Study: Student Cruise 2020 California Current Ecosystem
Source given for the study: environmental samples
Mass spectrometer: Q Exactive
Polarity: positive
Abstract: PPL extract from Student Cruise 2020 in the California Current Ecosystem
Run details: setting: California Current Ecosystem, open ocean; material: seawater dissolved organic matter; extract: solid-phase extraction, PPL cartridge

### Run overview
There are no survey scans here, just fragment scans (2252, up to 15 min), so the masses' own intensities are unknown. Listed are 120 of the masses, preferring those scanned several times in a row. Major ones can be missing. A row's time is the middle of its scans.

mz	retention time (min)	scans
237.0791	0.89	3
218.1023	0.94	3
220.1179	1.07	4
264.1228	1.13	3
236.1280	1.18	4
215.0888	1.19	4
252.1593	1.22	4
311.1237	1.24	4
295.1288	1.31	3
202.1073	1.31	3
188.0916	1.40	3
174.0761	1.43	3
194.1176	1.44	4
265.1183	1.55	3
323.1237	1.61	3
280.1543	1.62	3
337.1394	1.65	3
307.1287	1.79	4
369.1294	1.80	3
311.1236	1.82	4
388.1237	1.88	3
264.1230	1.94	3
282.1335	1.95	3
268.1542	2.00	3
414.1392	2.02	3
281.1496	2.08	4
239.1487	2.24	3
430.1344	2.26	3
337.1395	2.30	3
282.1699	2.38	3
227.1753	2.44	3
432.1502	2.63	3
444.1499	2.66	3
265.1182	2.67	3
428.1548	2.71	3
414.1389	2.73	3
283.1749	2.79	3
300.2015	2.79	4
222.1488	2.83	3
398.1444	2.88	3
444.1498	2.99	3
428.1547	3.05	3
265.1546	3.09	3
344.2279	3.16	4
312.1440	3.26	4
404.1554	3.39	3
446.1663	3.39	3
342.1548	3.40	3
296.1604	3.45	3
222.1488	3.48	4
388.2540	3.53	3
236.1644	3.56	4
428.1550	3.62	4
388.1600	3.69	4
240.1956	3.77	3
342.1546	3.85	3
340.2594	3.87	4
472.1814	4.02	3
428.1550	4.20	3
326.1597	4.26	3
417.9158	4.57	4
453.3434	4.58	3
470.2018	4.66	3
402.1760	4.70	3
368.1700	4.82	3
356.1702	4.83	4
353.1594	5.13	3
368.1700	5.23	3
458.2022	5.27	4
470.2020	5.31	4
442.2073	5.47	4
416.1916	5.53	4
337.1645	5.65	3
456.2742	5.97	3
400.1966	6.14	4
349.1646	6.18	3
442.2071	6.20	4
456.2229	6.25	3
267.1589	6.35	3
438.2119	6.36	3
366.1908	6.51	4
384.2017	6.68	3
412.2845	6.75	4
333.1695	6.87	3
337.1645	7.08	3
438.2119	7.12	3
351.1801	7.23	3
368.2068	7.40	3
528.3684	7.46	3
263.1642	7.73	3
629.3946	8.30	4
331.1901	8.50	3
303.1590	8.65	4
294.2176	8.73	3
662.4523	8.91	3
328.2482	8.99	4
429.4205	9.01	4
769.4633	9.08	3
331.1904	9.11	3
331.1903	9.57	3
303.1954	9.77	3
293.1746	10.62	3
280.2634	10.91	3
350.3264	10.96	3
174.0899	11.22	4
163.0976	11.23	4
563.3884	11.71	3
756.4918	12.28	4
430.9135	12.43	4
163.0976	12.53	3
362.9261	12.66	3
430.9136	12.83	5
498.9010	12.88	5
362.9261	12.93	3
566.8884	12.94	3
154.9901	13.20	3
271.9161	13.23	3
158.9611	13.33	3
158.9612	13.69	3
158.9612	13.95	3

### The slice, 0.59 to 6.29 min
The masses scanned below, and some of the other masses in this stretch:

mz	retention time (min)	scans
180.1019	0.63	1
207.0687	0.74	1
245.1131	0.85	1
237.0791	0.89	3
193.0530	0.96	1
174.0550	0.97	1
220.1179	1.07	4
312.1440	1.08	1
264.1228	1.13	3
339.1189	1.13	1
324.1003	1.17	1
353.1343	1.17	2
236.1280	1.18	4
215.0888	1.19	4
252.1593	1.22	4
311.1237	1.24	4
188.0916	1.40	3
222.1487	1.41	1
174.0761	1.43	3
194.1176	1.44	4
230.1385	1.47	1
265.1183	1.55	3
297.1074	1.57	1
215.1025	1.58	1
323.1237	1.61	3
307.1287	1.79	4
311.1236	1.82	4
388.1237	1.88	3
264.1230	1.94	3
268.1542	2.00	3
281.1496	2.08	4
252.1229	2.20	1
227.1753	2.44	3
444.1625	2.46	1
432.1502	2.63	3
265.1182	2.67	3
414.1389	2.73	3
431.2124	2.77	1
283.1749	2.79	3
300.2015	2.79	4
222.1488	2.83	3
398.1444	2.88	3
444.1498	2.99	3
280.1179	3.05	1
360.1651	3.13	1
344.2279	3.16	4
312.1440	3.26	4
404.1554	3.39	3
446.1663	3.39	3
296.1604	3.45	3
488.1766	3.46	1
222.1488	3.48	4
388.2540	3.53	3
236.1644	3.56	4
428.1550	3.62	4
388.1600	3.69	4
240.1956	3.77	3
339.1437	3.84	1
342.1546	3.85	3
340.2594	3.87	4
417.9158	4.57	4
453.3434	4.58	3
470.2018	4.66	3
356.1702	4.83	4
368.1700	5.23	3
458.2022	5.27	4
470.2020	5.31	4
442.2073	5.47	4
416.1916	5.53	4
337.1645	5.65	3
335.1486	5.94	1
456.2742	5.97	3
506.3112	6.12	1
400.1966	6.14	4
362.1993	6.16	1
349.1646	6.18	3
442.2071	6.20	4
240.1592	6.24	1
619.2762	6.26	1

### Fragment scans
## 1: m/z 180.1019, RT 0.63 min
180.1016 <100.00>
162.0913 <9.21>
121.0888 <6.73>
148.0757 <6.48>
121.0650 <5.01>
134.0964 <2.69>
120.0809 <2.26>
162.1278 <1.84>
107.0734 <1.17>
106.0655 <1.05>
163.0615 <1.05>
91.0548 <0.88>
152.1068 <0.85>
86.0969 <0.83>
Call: Likely formula C10H13NO2 ([M+H]+, ion C10H14NO2+). Estimated probability 0.90.
Assigned peaks: 91.0548: C7H7+ (loss of C3H7NO2); 106.0655: C7H8N+ (loss of C3H6O2); 107.0734: C7H9N+•; 120.0809: C8H10N+ (loss of C2H4O2); 121.0650: C8H9O+ (loss of C2H5NO); 121.0888: C8H11N+•; 134.0964: C9H12N+ (loss of CH2O2); 148.0757: C9H10NO+ (loss of CH4O); 152.1068: C9H14NO+ (loss of CO); 162.0913: C10H12NO+ (loss of H2O); 180.1016: C10H14NO2+ (precursor)

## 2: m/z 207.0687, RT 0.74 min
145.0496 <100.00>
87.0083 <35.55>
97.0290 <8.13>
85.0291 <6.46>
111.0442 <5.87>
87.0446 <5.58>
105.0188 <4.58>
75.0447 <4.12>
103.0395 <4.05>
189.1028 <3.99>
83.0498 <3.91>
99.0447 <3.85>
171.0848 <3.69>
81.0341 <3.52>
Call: Likely formula C8H15O4S ([M]+, ion C8H15O4S+). Estimated probability 0.71.
Assigned peaks: 75.0447: C3H7O2+; 85.0291: C4H5O2+; 87.0083: C3H3O3+; 87.0446: C4H7O2+; 97.0290: C5H5O2+; 103.0395: C4H7O3+; 105.0188: C3H5O4+; 111.0442: C6H7O2+; 145.0496: C6H9O4+ (loss of C2H6S)

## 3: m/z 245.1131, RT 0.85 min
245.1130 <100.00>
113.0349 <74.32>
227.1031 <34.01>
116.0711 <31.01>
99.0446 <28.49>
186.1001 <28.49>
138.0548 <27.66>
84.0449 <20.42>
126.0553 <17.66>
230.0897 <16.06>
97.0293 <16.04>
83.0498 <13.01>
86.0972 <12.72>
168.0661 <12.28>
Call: Likely formula C10H16N2O5 ([M+H]+, ion C10H17N2O5+). Estimated probability 0.72.
Assigned peaks: 83.0498: C5H7O+; 84.0449: C4H6NO+; 86.0972: C5H12N+; 97.0293: C5H5O2+; 99.0446: C5H7O2+; 113.0349: C4H5N2O2+; 116.0711: C5H10NO2+; 126.0553: C6H8NO2+; 138.0548: C7H8NO2+; 168.0661: C8H10NO3+ (loss of C2H7NO2); 227.1031: C10H15N2O4+ (loss of H2O); 230.0897: C9H14N2O5+•; 245.1130: C10H17N2O5+ (precursor)

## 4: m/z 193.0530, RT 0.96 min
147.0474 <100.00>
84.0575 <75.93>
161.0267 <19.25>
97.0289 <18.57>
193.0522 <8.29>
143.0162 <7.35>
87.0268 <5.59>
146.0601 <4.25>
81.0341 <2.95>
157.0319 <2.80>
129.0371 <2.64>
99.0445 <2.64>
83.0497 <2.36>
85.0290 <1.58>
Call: Likely formula C7H12O4S ([M+H]+, ion C7H13O4S+). Estimated probability 0.94.
Assigned peaks: 87.0268: C4H7S+; 97.0289: C5H5O2+; 143.0162: C6H7O2S+; 147.0474: C6H11O2S+ (loss of CH2O2); 161.0267: C6H9O3S+ (loss of CH4O); 193.0522: C7H13O4S+ (precursor)

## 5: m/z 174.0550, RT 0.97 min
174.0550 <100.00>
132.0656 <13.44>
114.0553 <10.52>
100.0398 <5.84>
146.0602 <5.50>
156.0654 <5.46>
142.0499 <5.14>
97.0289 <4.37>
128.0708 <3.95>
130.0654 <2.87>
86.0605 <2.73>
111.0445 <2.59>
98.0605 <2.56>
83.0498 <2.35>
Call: Likely formula C10H7NO2 ([M+H]+, ion C10H8NO2+).

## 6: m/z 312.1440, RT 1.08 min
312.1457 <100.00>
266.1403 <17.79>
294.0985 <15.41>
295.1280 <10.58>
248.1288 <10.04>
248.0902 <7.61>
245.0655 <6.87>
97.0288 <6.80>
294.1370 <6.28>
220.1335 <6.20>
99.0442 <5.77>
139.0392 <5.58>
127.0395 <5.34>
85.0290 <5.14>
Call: [M+H]+ of C15H21NO6; a weak lead is Domoic acid, CC(=CC=CC(C)C(=O)O)C1CNC(C(=O)O)C1CC(=O)O or something close to it. Estimated probability 0.58.
Candidates for C15H21NO6 [M+H]+, with the chance of each: Domoic acid, CC(=CC=CC(C)C(=O)O)C1CNC(C(=O)O)C1CC(=O)O (0.34); not listed (0.66)
Assigned peaks: 85.0290: C4H5O2+; 97.0288: C5H5O2+; 99.0442: C5H7O2+; 127.0395: C6H7O3+; 139.0392: C7H7O3+; 220.1335: C13H18NO2+ (loss of C2H4O4); 248.1288: C14H18NO3+ (loss of CH2O2 + H2O); 266.1403: C14H20NO4+ (loss of CH2O2); 312.1457: C15H22NO6+ (precursor)

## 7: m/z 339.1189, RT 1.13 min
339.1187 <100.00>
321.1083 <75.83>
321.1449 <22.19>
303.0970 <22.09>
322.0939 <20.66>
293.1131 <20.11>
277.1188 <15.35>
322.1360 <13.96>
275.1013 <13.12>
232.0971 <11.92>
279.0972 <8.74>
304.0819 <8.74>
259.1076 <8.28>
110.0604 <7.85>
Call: Likely formula C15H18N2O7 ([M+H]+, ion C15H19N2O7+). Estimated probability 0.85.
Assigned peaks: 110.0604: C6H8NO+; 232.0971: C13H14NO3+; 259.1076: C14H15N2O3+ (loss of CH4O4); 275.1013: C11H17NO7+•; 277.1188: C14H17N2O4+ (loss of CH2O3); 293.1131: C14H17N2O5+ (loss of CH2O2); 304.0819: C15H14NO6+ (loss of H2O + NH3); 321.1083: C15H17N2O6+ (loss of H2O); 322.0939: C15H16NO7+ (loss of NH3); 339.1187: C15H19N2O7+ (precursor)

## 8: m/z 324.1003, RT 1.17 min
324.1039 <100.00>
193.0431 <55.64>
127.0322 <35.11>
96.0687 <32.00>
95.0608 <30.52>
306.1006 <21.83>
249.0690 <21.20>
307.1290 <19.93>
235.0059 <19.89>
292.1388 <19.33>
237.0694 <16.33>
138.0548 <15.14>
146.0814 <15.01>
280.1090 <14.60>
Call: Losses from the precursor: C2H5NO2 to 249.0690. Low-mass fragments fit 146.0814 C6H12NO3+, 95.0608 C5H7N2+.

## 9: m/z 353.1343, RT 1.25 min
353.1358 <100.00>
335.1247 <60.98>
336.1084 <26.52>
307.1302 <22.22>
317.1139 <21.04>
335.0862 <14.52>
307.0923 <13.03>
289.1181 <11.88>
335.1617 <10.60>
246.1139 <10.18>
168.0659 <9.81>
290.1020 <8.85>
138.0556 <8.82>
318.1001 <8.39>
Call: Best ion formula, uncertain: C16H21N2O7+. Estimated probability 0.85.
Assigned peaks: 138.0556: C7H8NO2+; 168.0659: C8H10NO3+; 246.1139: C14H16NO3+; 289.1181: C15H17N2O4+ (loss of CH2O2 + H2O); 307.0923: C14H15N2O6+ (loss of C2H6O); 307.1302: C15H19N2O5+ (loss of CH2O2); 317.1139: C16H17N2O5+ (loss of 2 H2O); 335.1247: C16H19N2O6+ (loss of H2O); 336.1084: C16H18NO7+ (loss of NH3); 353.1358: C16H21N2O7+ (precursor)

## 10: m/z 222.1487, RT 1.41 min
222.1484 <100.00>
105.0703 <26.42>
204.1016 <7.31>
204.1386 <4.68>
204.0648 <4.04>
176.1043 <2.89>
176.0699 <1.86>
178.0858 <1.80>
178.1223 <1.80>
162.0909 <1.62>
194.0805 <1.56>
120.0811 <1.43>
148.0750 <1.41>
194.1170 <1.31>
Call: Best ion formula, uncertain: C13H20NO2+. This spectrum alone may not be enough to confirm it. Estimated probability 0.76.
Assigned peaks: 105.0703: C8H9+; 120.0811: C8H10N+; 162.0909: C10H12NO+ (loss of C3H8O); 178.0858: C10H12NO2+ (loss of C3H8); 178.1223: C11H16NO+ (loss of C2H4O); 204.1386: C13H18NO+ (loss of H2O); 222.1484: C13H20NO2+ (precursor)

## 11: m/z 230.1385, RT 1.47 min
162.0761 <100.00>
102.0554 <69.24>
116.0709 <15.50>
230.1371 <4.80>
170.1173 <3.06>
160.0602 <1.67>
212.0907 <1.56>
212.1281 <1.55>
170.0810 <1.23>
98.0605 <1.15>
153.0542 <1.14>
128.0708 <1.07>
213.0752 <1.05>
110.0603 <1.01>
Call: Likely formula C11H19NO4 ([M+H]+, ion C11H20NO4+). Estimated probability 0.91. Likely class: Carboxylic acids and derivatives.
Assigned peaks: 102.0554: C4H8NO2+; 116.0709: C5H10NO2+; 162.0761: C6H12NO4+ (loss of C5H8); 230.1371: C11H20NO4+ (precursor)

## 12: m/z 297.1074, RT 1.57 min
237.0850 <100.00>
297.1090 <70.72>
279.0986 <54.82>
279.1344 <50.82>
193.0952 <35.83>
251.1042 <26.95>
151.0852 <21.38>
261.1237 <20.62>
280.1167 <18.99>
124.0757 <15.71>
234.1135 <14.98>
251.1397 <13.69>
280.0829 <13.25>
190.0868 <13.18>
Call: Best ion formula, uncertain: C13H17N2O6+. This spectrum alone may not be enough to confirm it.

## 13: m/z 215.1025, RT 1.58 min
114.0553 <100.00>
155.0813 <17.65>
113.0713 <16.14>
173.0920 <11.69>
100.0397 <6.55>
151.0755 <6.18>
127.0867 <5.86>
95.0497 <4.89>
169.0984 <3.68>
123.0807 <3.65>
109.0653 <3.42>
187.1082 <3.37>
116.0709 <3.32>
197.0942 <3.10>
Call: Likely formula C9H14N2O4 ([M+H]+, ion C9H15N2O4+). Estimated probability 0.84.
Assigned peaks: 95.0497: C6H7O+; 100.0397: C4H6NO2+; 113.0713: C5H9N2O+; 114.0553: C5H8NO2+; 127.0867: C6H11N2O+ (loss of C3H4O3); 155.0813: C7H11N2O2+ (loss of C2H4O2); 173.0920: C7H13N2O3+ (loss of C2H2O)

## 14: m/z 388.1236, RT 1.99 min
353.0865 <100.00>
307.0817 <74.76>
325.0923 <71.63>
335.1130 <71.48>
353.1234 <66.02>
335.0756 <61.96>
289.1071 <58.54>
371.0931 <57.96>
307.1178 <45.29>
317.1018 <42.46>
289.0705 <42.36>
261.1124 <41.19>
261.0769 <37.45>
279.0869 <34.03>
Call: Ion formula C16H22NO10+; adduct and structure open. Estimated probability 0.99.
Assigned peaks: 261.0769: C14H13O5+; 261.1124: C15H17O4+; 279.0869: C14H15O6+; 289.0705: C15H13O6+; 307.0817: C15H15O7+; 325.0923: C15H17O8+ (loss of CH5NO2); 353.0865: C16H17O9+ (loss of H2O + NH3)

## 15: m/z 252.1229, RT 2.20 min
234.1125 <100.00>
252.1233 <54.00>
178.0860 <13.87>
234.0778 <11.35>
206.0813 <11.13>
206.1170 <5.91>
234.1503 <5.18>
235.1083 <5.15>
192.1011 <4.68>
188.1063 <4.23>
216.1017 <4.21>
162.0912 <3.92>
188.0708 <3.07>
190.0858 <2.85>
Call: Likely formula C13H17NO4 ([M+H]+, ion C13H18NO4+). Estimated probability 0.91.
Assigned peaks: 178.0860: C10H12NO2+ (loss of C3H6O2); 206.0813: C11H12NO3+ (loss of C2H6O); 216.1017: C13H14NO2+ (loss of 2 H2O); 234.1125: C13H16NO3+ (loss of H2O); 252.1233: C13H18NO4+ (precursor)

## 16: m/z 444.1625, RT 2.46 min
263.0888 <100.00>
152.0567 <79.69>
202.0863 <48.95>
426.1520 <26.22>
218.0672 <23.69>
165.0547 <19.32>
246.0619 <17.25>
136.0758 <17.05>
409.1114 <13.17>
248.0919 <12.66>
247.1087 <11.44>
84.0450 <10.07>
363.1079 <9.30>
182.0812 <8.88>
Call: Likely formula C19H21N7O6 ([M+H]+, ion C19H22N7O6+). Estimated probability 0.95. Likely class: Carboxylic acids and derivatives.
Assigned peaks: 84.0450: C4H6NO+; 136.0758: C8H10NO+; 165.0547: C9H9O3+; 182.0812: C9H12NO3+; 202.0863: C12H12NO2+; 246.0619: C10H8N5O3+; 247.1087: C13H15N2O3+; 248.0919: C13H14NO4+; 263.0888: C10H11N6O3+; 426.1520: C19H20N7O5+ (loss of H2O)

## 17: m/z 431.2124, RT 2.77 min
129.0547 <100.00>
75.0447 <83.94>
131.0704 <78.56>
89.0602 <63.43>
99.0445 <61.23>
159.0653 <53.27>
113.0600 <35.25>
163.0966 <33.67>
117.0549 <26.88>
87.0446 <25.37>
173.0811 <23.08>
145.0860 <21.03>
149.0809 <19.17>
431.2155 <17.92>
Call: Likely formula C17H34O12 ([M+H]+, ion C17H35O12+). Estimated probability 0.95.
Assigned peaks: 75.0447: C3H7O2+; 87.0446: C4H7O2+; 89.0602: C4H9O2+; 99.0445: C5H7O2+; 113.0600: C6H9O2+; 117.0549: C5H9O3+; 129.0547: C6H9O3+; 131.0704: C6H11O3+; 145.0860: C7H13O3+; 149.0809: C6H13O4+; 159.0653: C7H11O4+; 163.0966: C7H15O4+; 173.0811: C8H13O4+; 431.2155: C17H35O12+ (precursor)

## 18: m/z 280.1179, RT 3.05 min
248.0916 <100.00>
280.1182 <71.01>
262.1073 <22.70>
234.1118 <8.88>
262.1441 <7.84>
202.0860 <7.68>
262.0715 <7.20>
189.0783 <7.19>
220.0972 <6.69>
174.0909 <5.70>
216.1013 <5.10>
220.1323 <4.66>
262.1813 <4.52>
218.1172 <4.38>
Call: Ion formula C14H18NO5+; adduct and structure open. Estimated probability 1.00.
Assigned peaks: 174.0909: C11H12NO+; 202.0860: C12H12NO2+ (loss of C2H6O3); 220.0972: C12H14NO3+ (loss of C2H4O2); 248.0916: C13H14NO4+ (loss of CH4O); 262.1073: C14H16NO4+ (loss of H2O); 280.1182: C14H18NO5+ (precursor)

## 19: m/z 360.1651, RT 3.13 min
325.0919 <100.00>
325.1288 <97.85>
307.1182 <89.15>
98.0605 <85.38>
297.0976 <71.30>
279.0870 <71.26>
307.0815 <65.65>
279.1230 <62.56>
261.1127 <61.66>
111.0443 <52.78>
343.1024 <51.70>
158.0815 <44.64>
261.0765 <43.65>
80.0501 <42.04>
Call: Ion formula C16H26NO8+; adduct and structure open. Estimated probability 1.00.
Assigned peaks: 111.0443: C6H7O2+; 158.0815: C7H12NO3+; 261.0765: C14H13O5+; 261.1127: C15H17O4+; 279.0870: C14H15O6+; 279.1230: C15H19O5+; 297.0976: C14H17O7+; 307.1182: C16H19O6+ (loss of 2 H2O + NH3); 325.1288: C16H21O7+ (loss of H2O + NH3)

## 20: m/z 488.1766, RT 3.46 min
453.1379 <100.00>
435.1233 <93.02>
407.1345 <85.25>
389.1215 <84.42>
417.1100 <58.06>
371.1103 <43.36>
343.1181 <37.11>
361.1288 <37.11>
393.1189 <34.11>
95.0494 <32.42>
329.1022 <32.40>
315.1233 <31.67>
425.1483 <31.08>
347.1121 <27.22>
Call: Likely formula C21H26O12 ([M+NH4]+, ion C21H30NO12+). Estimated probability 0.93.
Assigned peaks: 95.0494: C6H7O+; 315.1233: C18H19O5+; 329.1022: C18H17O6+; 343.1181: C19H19O6+; 361.1288: C19H21O7+; 393.1189: C19H21O9+; 407.1345: C20H23O9+

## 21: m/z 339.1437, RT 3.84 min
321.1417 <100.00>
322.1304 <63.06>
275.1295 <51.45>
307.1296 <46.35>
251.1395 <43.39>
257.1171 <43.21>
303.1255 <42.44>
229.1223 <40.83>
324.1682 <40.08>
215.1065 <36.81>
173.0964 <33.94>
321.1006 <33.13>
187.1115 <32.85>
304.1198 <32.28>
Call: Losses from the precursor: CH2O2 + H2O to 275.1295.

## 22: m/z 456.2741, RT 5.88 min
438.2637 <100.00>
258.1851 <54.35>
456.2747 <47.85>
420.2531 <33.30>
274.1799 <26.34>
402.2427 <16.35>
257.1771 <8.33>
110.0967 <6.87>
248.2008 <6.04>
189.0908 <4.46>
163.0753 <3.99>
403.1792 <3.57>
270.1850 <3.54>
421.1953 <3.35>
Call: Ion formula C27H38NO5+; adduct and structure open. Estimated probability 0.91.
Assigned peaks: 110.0967: C7H12N+; 189.0908: C12H13O2+; 248.2008: C16H26NO+; 258.1851: C17H24NO+; 274.1799: C17H24NO2+; 402.2427: C27H32NO2+ (loss of 3 H2O); 420.2531: C27H34NO3+ (loss of 2 H2O); 438.2637: C27H36NO4+ (loss of H2O); 456.2747: C27H38NO5+ (precursor)

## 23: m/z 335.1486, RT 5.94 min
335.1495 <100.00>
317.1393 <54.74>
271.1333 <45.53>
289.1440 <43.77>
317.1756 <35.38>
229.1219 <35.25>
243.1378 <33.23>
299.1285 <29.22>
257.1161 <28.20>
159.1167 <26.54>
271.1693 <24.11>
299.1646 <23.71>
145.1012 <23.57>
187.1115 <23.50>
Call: Ion formula C18H23O6+; adduct and structure open. Estimated probability 1.00.
Assigned peaks: 145.1012: C11H13+; 159.1167: C12H15+; 187.1115: C13H15O+; 243.1378: C16H19O2+ (loss of C2H4O4); 271.1333: C17H19O3+ (loss of CH2O2 + H2O); 289.1440: C17H21O4+ (loss of CH2O2); 299.1285: C18H19O4+ (loss of 2 H2O); 317.1393: C18H21O5+ (loss of H2O); 335.1495: C18H23O6+ (precursor)

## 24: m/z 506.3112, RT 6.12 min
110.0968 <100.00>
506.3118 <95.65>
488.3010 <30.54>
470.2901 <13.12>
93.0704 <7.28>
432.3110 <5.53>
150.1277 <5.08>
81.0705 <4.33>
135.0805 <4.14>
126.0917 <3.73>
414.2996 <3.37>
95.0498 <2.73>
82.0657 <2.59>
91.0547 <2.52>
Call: Best ion formula, uncertain: C28H44NO7+. Estimated probability 0.86.
Assigned peaks: 81.0705: C6H9+; 93.0704: C7H9+; 110.0968: C7H12N+; 135.0805: C9H11O+; 150.1277: C10H16N+; 432.3110: C26H42NO4+ (loss of C2H2O3); 470.2901: C28H40NO5+ (loss of 2 H2O); 488.3010: C28H42NO6+ (loss of H2O); 506.3118: C28H44NO7+ (precursor)

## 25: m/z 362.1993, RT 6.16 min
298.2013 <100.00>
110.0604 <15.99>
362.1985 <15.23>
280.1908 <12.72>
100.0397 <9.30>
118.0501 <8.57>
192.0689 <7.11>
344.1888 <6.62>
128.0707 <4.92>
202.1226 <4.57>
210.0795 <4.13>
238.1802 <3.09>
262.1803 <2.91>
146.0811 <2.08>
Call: C17H32NO5S+ fits the precursor's mass; [M+H]+ of C17H31NO5S. Structure not assigned.
Assigned peaks: 100.0397: C4H6NO2+; 110.0604: C6H8NO+; 118.0501: C4H8NO3+; 128.0707: C6H10NO2+; 192.0689: C7H14NO3S+; 210.0795: C7H16NO4S+; 280.1908: C16H26NO3+; 298.2013: C16H28NO4+ (loss of CH4OS); 344.1888: C17H30NO4S+ (loss of H2O); 362.1985: C17H32NO5S+ (precursor)

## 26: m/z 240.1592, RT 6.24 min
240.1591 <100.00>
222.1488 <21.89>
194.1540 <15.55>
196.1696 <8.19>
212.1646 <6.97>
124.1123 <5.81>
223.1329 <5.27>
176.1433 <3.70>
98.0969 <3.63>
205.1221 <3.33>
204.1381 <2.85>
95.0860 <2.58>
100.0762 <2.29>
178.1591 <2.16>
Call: Ion formula C13H22NO3+; adduct and structure open. Estimated probability 1.00.
Assigned peaks: 95.0860: C7H11+; 98.0969: C6H12N+; 100.0762: C5H10NO+; 124.1123: C8H14N+; 176.1433: C12H18N+ (loss of CH2O2 + H2O); 178.1591: C12H20N+ (loss of CH2O3); 194.1540: C12H20NO+ (loss of CH2O2); 196.1696: C12H22NO+ (loss of CO2); 204.1381: C13H18NO+ (loss of 2 H2O); 205.1221: C13H17O2+ (loss of H2O + NH3); 212.1646: C12H22NO2+ (loss of CO); 222.1488: C13H20NO2+ (loss of H2O); 223.1329: C13H19O3+ (loss of NH3); 240.1591: C13H22NO3+ (precursor)

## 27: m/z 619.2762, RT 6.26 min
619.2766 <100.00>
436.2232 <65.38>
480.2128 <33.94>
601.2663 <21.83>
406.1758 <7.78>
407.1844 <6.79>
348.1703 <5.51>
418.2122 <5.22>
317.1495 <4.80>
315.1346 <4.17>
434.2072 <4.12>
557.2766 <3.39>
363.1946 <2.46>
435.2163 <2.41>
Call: Likely formula C33H38N4O8 ([M+H]+, ion C33H39N4O8+). Estimated probability 0.93. Likely class: Tetrapyrroles and derivatives.
Assigned peaks: 315.1346: C17H19N2O4+; 317.1495: C17H21N2O4+; 406.1758: C23H24N3O4+; 407.1844: C23H25N3O4+•; 418.2122: C25H28N3O3+; 434.2072: C25H28N3O4+; 436.2232: C25H30N3O4+; 480.2128: C26H30N3O6+; 557.2766: C32H37N4O5+ (loss of CH2O3); 601.2663: C33H37N4O7+ (loss of H2O); 619.2766: C33H39N4O8+ (precursor)

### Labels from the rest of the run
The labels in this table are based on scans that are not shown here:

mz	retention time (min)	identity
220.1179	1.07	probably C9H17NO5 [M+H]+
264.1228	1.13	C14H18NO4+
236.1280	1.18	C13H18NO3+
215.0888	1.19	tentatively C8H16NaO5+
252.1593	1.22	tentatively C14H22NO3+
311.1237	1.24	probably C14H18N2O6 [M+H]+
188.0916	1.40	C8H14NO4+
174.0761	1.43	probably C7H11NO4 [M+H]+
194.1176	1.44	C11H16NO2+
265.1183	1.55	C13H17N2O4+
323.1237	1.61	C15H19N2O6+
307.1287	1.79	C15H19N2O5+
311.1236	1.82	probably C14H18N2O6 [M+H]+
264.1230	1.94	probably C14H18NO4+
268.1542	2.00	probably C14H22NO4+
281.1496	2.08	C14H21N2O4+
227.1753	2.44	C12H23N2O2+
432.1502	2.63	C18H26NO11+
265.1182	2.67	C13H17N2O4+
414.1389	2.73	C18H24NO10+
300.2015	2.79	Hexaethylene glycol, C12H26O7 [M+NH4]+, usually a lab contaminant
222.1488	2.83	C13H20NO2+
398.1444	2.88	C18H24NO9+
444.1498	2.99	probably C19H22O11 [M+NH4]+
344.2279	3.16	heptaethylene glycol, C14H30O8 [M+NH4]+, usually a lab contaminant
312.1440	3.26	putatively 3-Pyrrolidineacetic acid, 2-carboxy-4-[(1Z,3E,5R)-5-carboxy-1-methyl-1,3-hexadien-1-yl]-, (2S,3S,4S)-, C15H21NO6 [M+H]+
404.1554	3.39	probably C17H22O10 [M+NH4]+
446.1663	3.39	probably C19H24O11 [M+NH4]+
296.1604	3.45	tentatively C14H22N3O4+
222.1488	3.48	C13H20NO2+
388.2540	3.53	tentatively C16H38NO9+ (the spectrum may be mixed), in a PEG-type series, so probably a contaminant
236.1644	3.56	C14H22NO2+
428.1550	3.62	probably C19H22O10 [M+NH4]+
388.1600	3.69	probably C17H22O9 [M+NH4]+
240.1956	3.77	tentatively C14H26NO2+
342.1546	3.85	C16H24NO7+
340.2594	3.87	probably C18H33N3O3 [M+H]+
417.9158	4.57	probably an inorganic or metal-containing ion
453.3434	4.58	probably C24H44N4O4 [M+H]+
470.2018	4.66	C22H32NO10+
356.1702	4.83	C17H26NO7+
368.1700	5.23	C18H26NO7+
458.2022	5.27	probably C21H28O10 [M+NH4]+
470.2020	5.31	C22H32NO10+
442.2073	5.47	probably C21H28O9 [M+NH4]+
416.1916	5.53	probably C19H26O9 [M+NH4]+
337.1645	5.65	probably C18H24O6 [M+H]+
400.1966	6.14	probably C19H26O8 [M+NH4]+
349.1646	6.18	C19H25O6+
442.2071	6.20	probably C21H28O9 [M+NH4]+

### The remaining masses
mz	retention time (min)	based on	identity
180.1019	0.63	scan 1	probably C10H13NO2 [M+H]+
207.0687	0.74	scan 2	probably C8H15O4S [M]+
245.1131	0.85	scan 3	probably C10H16N2O5 [M+H]+
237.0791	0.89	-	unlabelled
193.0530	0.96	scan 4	probably C7H12O4S [M+H]+
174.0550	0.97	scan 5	probably C10H7NO2 [M+H]+
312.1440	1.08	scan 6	tentatively Domoic acid or an isomer, C15H21NO6 [M+H]+
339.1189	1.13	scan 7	probably C15H18N2O7 [M+H]+
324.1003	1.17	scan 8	unlabelled
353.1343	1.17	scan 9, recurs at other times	tentatively C16H21N2O7+ (perhaps background, or a peak's tail)
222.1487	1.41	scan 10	tentatively C13H20NO2+
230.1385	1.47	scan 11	probably C11H19NO4 [M+H]+
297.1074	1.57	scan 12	tentatively C13H17N2O6+
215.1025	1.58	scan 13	probably C9H14N2O4 [M+H]+
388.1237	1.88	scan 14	C16H22NO10+
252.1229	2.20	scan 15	probably C13H17NO4 [M+H]+
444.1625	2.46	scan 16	probably C19H21N7O6 [M+H]+
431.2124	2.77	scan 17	probably C17H34O12 [M+H]+
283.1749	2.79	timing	probably [M+H]+ of the molecule that gives 300.2015 (Hexaethylene glycol), usually a lab contaminant
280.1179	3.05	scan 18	C14H18NO5+
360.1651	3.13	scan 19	C16H26NO8+
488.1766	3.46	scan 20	probably C21H26O12 [M+NH4]+
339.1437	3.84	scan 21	unlabelled
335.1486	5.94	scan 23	C18H23O6+
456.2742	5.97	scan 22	C27H38NO5+
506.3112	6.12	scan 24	tentatively C28H44NO7+
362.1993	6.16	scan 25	probably C17H31NO5S [M+H]+
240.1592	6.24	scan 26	C13H22NO3+
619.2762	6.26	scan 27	probably C33H38N4O8 [M+H]+

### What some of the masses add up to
- At 2.79 min, 2 masses probably come from one molecule, Hexaethylene glycol (C12H26O7), usually a lab contaminant: 300.2015 [M+NH4]+ and 283.1749 [M+H]+.